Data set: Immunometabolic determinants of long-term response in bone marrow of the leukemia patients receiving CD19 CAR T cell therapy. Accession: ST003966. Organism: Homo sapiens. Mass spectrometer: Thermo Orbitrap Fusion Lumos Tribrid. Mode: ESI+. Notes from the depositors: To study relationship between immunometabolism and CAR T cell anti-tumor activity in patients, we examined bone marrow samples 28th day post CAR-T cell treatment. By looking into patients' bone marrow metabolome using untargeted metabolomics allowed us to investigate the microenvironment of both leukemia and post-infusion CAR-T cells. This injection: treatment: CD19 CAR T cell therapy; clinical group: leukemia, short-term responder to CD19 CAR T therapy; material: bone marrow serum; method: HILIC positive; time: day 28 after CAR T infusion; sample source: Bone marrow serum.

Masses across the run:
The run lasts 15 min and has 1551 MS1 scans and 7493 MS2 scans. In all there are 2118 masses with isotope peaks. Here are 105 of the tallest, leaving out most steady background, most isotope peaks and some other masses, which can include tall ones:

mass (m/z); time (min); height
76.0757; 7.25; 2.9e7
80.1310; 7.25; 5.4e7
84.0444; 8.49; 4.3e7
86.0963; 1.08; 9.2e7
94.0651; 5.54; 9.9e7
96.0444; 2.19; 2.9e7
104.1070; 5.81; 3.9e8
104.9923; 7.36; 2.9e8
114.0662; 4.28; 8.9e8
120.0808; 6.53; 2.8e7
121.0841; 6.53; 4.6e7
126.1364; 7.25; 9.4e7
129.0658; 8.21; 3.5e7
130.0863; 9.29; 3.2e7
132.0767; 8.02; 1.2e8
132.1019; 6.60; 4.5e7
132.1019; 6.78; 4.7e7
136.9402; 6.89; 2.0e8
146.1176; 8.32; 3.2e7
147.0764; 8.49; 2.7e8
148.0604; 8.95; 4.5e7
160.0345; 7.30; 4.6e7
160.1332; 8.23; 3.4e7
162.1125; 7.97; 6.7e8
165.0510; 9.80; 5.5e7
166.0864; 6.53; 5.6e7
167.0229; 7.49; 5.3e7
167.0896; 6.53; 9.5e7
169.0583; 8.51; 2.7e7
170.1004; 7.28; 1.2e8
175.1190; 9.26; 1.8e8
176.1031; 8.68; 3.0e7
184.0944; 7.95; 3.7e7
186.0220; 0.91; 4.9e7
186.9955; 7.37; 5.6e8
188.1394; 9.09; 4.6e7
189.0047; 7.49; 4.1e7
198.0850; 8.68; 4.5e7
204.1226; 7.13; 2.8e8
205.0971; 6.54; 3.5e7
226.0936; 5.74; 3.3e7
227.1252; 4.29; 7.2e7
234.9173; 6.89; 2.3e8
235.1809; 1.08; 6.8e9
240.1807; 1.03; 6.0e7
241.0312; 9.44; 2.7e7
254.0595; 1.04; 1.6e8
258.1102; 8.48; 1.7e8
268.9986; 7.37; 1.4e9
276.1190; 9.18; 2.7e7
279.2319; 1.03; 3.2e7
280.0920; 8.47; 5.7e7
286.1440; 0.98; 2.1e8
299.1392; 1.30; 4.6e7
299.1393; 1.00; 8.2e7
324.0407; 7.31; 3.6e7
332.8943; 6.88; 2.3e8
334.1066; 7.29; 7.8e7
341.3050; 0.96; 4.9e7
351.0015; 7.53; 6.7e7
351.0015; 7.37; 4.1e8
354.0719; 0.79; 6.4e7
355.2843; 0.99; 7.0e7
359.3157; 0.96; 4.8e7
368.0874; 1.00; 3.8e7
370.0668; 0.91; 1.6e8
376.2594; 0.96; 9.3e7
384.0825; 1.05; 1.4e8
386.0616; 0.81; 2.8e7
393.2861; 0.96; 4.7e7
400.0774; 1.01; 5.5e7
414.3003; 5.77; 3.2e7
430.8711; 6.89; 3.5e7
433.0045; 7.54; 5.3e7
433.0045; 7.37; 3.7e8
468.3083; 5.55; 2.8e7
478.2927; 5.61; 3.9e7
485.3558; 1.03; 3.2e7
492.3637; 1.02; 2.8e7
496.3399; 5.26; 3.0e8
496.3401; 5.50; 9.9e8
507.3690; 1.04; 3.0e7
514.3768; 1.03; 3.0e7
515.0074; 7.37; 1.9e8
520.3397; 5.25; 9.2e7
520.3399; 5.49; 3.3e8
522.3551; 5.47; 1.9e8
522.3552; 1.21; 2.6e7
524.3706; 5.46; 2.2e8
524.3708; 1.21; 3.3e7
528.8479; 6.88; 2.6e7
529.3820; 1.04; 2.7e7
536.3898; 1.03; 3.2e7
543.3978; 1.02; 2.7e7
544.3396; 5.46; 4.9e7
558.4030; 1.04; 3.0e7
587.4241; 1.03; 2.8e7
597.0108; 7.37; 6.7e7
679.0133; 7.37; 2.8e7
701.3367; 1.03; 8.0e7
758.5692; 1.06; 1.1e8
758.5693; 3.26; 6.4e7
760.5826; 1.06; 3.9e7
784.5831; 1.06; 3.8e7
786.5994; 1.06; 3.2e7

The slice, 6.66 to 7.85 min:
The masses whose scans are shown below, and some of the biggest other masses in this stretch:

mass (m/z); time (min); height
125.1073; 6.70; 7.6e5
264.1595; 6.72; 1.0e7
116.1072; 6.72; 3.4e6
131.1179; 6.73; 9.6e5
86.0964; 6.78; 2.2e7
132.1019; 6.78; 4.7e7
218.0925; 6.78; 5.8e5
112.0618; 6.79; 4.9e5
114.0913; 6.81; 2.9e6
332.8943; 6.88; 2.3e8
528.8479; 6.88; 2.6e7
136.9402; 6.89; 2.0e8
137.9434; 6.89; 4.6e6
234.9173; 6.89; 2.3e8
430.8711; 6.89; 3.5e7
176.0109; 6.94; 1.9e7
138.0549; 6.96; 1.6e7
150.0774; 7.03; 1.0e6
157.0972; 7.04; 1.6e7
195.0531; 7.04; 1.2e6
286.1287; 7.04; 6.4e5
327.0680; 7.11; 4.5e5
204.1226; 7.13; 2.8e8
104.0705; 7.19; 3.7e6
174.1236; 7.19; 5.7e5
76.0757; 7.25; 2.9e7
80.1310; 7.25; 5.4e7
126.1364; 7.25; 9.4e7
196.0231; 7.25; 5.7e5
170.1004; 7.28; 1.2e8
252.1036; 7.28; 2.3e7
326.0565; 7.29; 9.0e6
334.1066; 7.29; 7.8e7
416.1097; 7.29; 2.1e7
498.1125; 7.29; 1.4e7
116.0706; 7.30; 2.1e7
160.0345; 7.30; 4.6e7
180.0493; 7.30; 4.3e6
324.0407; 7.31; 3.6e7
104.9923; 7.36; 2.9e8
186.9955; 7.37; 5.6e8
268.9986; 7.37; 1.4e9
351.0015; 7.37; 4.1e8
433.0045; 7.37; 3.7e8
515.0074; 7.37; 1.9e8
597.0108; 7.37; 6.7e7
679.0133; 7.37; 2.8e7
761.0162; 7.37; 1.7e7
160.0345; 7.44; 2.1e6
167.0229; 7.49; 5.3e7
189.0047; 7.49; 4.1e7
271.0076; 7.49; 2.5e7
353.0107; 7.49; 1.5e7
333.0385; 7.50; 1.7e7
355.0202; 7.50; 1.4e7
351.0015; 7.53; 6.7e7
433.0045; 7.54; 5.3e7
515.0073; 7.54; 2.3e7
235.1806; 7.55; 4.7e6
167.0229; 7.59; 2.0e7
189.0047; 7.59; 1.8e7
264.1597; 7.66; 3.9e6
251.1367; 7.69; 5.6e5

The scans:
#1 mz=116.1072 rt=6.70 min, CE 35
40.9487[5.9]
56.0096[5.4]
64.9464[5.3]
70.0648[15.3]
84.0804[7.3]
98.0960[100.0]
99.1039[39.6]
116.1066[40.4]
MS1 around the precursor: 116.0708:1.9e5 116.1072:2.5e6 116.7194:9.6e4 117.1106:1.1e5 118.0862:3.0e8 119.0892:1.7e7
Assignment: The ion is C6H14NO+.
Fragment ions:
- 70.0648 C4H8N+ loss of C2H6O
- 84.0804 C5H10N+ loss of CH4O
- 98.0960 C6H12N+ loss of H2O
- 116.1066 C6H14NO+ precursor

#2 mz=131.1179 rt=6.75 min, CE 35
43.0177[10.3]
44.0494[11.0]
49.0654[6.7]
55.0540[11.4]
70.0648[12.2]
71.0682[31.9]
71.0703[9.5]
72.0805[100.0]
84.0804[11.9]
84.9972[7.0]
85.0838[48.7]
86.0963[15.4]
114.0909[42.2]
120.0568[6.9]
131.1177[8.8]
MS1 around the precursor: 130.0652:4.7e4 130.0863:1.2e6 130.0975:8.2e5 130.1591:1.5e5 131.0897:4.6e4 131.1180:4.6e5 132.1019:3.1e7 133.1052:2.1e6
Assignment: The ion is C6H15N2O+. Another ion of the same compound would help confirm this.
Fragment ions:
- 43.0177 C2H3O+ loss of C4H12N2
- 44.0494 C2H6N+ loss of C4H9NO
- 55.0540 C4H7+ loss of C2H8N2O
- 70.0648 C4H8N+ loss of C2H7NO
- 72.0805 C4H10N+ loss of C2H5NO
- 84.0804 C5H10N+ loss of CH5NO
- 86.0963 C5H12N+ loss of CH3NO
- 114.0909 C6H12NO+ loss of NH3
- 131.1177 C6H15N2O+ precursor

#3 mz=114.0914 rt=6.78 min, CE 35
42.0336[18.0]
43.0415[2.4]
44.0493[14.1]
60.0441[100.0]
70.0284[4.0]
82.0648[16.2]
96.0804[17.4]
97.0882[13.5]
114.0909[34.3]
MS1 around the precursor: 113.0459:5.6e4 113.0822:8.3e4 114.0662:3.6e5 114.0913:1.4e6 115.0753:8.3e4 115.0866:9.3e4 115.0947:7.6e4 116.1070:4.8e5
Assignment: The ion is C6H12NO+.
Fragment ions:
- 42.0336 C2H4N+ loss of C4H8O
- 44.0493 C2H6N+ loss of C4H6O
- 60.0441 C2H6NO+ loss of C4H6
- 82.0648 C5H8N+ loss of CH4O
- 96.0804 C6H10N+ loss of H2O
- 114.0909 C6H12NO+ precursor

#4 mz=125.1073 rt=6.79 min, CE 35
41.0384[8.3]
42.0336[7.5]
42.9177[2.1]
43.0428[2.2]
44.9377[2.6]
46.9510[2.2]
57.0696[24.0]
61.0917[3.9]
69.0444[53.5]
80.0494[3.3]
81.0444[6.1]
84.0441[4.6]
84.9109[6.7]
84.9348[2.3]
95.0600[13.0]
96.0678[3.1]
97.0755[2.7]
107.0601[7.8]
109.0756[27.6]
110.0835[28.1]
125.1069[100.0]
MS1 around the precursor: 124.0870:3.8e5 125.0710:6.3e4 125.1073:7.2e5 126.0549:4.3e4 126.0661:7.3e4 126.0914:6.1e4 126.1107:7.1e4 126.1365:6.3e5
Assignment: The ion is C7H13N2+.
Fragment ions:
- 41.0384 C3H5+ loss of C4H8N2
- 42.0336 C2H4N+ loss of C5H9N
- 57.0696 C4H9+ loss of C3H4N2
- 69.0444 C3H5N2+ loss of C4H8
- 80.0494 C5H6N+ loss of C2H7N
- 81.0444 C4H5N2+ loss of C3H8
- 95.0600 C5H7N2+ loss of C2H6
- 97.0755 C5H9N2+ loss of C2H4
- 109.0756 C6H9N2+ loss of CH4
- 125.1069 C7H13N2+ precursor

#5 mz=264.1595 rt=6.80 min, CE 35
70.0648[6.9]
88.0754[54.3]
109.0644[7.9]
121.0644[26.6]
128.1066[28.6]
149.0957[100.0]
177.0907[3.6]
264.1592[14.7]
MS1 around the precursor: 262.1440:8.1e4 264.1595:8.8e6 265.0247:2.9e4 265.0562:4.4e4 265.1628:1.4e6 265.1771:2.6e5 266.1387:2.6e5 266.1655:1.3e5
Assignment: The ion is C15H22NO3+. Class: Organooxygen compounds.
Fragment ions:
- 70.0648 C4H8N+ loss of C11H14O3
- 88.0754 C4H10NO+ loss of C11H12O2
- 109.0644 C7H9O+ loss of C8H13NO2
- 121.0644 C8H9O+ loss of C7H13NO2
- 128.1066 C7H14NO+ loss of C8H8O2
- 149.0957 C10H13O+ loss of C5H9NO2
- 264.1592 C15H22NO3+ precursor

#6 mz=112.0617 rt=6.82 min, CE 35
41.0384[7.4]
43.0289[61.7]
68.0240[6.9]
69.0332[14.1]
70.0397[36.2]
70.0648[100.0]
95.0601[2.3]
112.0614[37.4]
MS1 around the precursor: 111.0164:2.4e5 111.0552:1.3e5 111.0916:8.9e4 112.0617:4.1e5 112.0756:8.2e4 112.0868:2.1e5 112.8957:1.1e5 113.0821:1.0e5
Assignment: C3H6N5+; most likely C3H5N5 as [M+H]+. No structure assigned.

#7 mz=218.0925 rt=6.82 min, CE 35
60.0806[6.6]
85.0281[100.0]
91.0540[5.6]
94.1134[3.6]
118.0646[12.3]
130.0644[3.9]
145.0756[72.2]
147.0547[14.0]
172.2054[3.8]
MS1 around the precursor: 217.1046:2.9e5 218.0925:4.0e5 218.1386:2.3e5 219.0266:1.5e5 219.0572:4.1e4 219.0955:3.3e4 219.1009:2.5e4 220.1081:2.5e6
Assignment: C11H12N3O2+; most likely C11H11N3O2 as [M+H]+. No structure assigned.
Fragment ions:
- 85.0281 C4H5O2+ loss of C7H7N3
- 91.0540 C7H7+ loss of C4H5N3O2
- 118.0646 C8H8N+ loss of C3H4N2O2
- 145.0756 C9H9N2+ loss of C2H3NO2
- 147.0547 C8H7N2O+ loss of C3H5NO

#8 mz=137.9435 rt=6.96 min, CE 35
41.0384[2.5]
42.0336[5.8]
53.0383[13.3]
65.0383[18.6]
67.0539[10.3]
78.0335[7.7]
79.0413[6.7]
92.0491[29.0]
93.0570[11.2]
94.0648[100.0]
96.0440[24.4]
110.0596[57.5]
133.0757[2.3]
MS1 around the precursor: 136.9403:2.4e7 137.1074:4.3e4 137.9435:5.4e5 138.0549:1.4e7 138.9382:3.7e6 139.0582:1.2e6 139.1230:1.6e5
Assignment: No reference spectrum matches. No formula scored well. The spectrum may be mixed.

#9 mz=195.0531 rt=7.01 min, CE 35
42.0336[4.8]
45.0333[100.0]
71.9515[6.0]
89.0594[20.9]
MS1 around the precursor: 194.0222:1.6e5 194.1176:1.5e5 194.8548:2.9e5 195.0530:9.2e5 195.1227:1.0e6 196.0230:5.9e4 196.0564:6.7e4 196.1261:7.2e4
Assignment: The ion is C7H12KN2O2+. Another ion of the same compound would help confirm this.
Fragment ions:
- 42.0336 C2H4N+ loss of C5H8KNO2
- 45.0333 C2H5O+ loss of C5H7KN2O

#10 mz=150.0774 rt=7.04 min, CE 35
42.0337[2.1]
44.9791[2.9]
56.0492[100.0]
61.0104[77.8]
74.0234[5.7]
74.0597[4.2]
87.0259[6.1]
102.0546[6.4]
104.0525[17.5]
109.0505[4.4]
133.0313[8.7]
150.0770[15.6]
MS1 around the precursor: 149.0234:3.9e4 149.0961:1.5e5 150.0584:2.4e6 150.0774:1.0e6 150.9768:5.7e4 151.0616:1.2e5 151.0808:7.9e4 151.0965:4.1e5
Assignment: The ion is C6H8N5+. Possibly formed in the source.
Fragment ions:
- 56.0492 C3H6N+ loss of C3H2N4
- 109.0505 C4H5N4+ loss of C2H3N
- 150.0770 C6H8N5+ precursor

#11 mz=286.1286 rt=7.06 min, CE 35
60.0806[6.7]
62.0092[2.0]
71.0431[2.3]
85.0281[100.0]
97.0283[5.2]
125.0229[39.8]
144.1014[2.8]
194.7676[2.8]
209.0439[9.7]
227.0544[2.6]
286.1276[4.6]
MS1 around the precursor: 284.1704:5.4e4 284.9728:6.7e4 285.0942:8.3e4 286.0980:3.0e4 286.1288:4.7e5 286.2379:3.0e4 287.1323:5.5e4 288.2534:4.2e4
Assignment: The ion is C13H20NO6+.
Fragment ions:
- 60.0806 C3H10N+
- 85.0281 C4H5O2+
- 97.0283 C5H5O2+ loss of C8H15NO4
- 125.0229 C6H5O3+ loss of C7H15NO3
- 209.0439 C10H9O5+
- 286.1276 C13H20NO6+ precursor

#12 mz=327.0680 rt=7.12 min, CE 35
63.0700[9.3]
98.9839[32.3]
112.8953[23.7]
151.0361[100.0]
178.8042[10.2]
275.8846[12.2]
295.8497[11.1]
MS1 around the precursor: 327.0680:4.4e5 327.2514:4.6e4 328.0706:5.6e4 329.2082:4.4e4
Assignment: Reads as inorganic or metal-containing ion.

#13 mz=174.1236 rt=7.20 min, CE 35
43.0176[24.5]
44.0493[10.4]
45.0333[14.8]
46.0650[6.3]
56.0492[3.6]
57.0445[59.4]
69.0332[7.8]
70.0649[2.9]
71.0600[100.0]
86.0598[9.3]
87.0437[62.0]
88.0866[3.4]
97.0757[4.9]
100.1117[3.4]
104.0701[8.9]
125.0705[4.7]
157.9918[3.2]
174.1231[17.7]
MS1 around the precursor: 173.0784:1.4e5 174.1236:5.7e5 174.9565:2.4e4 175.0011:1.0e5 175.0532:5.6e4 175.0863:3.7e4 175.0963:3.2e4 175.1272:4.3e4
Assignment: C7H16N3O2+; most likely C7H15N3O2 as [M+H]+. No structure assigned. Class: Carboxylic acids and derivatives.
Fragment ions:
- 43.0176 C2H3O+ loss of C5H13N3O
- 44.0493 C2H6N+ loss of C5H10N2O2
- 45.0333 C2H5O+ loss of C5H11N3O
- 46.0650 C2H8N+ loss of C5H8N2O2
- 57.0445 C2H5N2+ loss of C5H11NO2
- 69.0332 C4H5O+ loss of C3H11N3O
- 71.0600 C3H7N2+ loss of C4H9NO2
- 86.0598 C4H8NO+ loss of C3H8N2O
- 87.0437 C4H7O2+ loss of C3H9N3
- 97.0757 C5H9N2+ loss of C2H7NO2
- 104.0701 C4H10NO2+ loss of C3H6N2
- 125.0705 C6H9N2O+
- 174.1231 C7H16N3O2+ precursor
Ranked candidates for C7H15N3O2 [M+H]+:
- CN=C(NC)NCCCC(=O)O (in silico): 0.21
- none of these: 0.79

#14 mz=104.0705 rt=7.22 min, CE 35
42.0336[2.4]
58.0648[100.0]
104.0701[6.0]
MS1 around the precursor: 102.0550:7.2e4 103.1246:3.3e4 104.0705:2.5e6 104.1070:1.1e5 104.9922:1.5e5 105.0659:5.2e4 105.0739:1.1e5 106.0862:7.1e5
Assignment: The ion is C4H10NO2+. Possibly formed in the source.
Fragment ions:
- 58.0648 C3H8N+ loss of CH2O2
- 104.0701 C4H10NO2+ precursor

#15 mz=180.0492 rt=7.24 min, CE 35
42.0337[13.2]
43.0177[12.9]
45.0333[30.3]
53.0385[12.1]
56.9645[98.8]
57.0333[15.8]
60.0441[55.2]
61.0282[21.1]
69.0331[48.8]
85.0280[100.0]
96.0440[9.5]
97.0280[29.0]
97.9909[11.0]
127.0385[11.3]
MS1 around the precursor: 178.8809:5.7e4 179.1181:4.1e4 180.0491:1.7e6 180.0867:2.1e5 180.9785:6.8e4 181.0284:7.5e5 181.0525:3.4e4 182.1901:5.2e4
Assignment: C4H7N5NaO2+; most likely C4H7N5O2 as [M+Na]+. No structure assigned. Another ion of the same compound would help confirm this.
Fragment ions:
- 42.0337 C2H4N+ loss of C2H3N4NaO2
- 60.0441 C2H6NO+ loss of C2HN4NaO

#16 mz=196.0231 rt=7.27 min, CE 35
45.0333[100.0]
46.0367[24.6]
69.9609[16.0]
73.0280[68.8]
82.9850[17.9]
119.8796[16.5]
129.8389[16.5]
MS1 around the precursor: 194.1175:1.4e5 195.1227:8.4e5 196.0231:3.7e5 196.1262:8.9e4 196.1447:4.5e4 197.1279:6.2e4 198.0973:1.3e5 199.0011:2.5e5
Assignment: C4H7KN5O2+; most likely C4H7N5O2 as [M+K]+. No structure assigned. Another ion of the same compound would help confirm this.

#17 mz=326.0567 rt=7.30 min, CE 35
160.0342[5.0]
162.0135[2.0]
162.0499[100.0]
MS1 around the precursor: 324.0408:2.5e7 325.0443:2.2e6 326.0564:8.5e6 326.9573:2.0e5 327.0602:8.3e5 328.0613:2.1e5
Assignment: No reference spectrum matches. Formula candidates: C14H11F3N3OS+, score 0.18.

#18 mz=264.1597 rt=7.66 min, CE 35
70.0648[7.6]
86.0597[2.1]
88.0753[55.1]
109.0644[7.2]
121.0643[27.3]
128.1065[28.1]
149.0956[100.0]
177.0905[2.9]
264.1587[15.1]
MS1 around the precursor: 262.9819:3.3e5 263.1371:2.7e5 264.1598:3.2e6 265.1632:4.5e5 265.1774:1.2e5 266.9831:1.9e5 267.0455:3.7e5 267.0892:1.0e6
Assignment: The ion is C15H22NO3+. Class: Organooxygen compounds.
Fragment ions:
- 70.0648 C4H8N+ loss of C11H14O3
- 88.0753 C4H10NO+ loss of C11H12O2
- 109.0644 C7H9O+ loss of C8H13NO2
- 121.0643 C8H9O+ loss of C7H13NO2
- 128.1065 C7H14NO+ loss of C8H8O2
- 149.0956 C10H13O+ loss of C5H9NO2
- 264.1587 C15H22NO3+ precursor

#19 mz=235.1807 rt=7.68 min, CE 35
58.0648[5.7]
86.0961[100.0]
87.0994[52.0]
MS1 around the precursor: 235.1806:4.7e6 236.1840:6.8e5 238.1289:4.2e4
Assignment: C14H23N2O+; most likely C14H22N2O as [M+H]+. No structure assigned. Class: Benzene and substituted derivatives.
Fragment ions:
- 58.0648 C3H8N+ loss of C11H15NO
- 86.0961 C5H12N+ loss of C9H11NO

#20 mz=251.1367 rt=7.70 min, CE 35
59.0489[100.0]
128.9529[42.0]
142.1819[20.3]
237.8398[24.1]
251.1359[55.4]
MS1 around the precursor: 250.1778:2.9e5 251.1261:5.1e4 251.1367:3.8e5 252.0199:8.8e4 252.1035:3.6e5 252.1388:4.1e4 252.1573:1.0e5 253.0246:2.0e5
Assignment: The ion is C11H20N2NaO3+. Another ion of the same compound would help confirm this.
Fragment ions:
- 59.0489 C3H7O+ loss of C8H13N2NaO2
- 251.1359 C11H20N2NaO3+ precursor

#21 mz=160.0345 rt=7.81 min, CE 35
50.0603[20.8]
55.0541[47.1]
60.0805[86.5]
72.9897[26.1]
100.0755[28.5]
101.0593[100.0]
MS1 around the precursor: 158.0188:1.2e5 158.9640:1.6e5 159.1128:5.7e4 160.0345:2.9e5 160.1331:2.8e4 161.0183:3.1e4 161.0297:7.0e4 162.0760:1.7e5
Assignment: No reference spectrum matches. No formula scored well.

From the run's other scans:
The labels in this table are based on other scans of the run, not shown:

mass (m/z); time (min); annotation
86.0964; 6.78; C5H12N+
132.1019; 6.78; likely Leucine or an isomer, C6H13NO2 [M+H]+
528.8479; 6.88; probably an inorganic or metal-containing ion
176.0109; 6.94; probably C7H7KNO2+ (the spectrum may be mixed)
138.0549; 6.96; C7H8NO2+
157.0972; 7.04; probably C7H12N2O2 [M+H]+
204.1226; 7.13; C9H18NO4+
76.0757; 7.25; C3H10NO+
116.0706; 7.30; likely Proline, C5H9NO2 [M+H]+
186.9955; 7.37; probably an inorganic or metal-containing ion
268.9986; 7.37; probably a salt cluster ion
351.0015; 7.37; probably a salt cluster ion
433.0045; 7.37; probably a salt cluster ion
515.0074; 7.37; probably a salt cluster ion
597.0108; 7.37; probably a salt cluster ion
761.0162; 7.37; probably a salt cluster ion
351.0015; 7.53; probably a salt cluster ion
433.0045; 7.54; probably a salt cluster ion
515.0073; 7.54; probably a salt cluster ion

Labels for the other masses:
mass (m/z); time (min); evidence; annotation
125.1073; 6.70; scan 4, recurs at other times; C7H13N2+ (perhaps background, or a peak's tail)
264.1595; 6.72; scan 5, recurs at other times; C15H22NO3+ (perhaps background, or a peak's tail)
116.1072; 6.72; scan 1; C6H14NO+
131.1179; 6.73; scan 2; probably C6H15N2O+
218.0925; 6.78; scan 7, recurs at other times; probably C11H11N3O2 [M+H]+ (perhaps background, or a peak's tail)
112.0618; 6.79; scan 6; probably C3H5N5 [M+H]+
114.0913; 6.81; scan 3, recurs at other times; C6H12NO+ (perhaps background, or a peak's tail)
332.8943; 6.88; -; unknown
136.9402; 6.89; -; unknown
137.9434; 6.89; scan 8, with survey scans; probably an isotope peak of 136.9402
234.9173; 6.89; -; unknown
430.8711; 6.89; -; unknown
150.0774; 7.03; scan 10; probably C6H8N5+
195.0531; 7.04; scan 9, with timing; probably [M+K]+ of the molecule that gives 157.0972 (C7H12N2O2)
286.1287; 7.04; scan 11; C13H20NO6+
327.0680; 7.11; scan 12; probably an inorganic or metal-containing ion
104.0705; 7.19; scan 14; C4H10NO2+
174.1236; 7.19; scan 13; probably C7H15N3O2 [M+H]+
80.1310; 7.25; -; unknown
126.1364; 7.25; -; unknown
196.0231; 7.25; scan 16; probably C4H7N5O2 [M+K]+
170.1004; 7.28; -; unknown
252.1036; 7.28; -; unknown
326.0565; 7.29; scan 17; unknown
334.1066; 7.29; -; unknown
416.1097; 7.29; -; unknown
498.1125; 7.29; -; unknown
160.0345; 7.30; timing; probably [M+2Na-H]+ of the molecule that gives 116.0706 (likely Proline)
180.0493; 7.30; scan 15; probably C4H7N5O2 [M+Na]+
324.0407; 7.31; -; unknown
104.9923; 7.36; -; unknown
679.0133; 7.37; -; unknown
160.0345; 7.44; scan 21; unknown
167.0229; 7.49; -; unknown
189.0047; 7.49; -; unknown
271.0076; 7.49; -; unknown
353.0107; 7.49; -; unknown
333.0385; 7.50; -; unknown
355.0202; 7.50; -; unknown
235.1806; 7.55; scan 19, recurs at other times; probably C14H22N2O [M+H]+ (perhaps background, or a peak's tail)
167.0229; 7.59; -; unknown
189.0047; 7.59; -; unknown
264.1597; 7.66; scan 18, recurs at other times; C15H22NO3+ (perhaps background, or a peak's tail)
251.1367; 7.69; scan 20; probably C11H20N2NaO3+

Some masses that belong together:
- At 7.04 min, 2 masses probably come from one molecule, C7H12N2O2: 157.0972 [M+H]+ and 195.0531 [M+K]+.
- At 7.30 min, 2 masses probably come from one molecule, likely Proline (C5H9NO2): 116.0706 [M+H]+ and 160.0345 [M+2Na-H]+.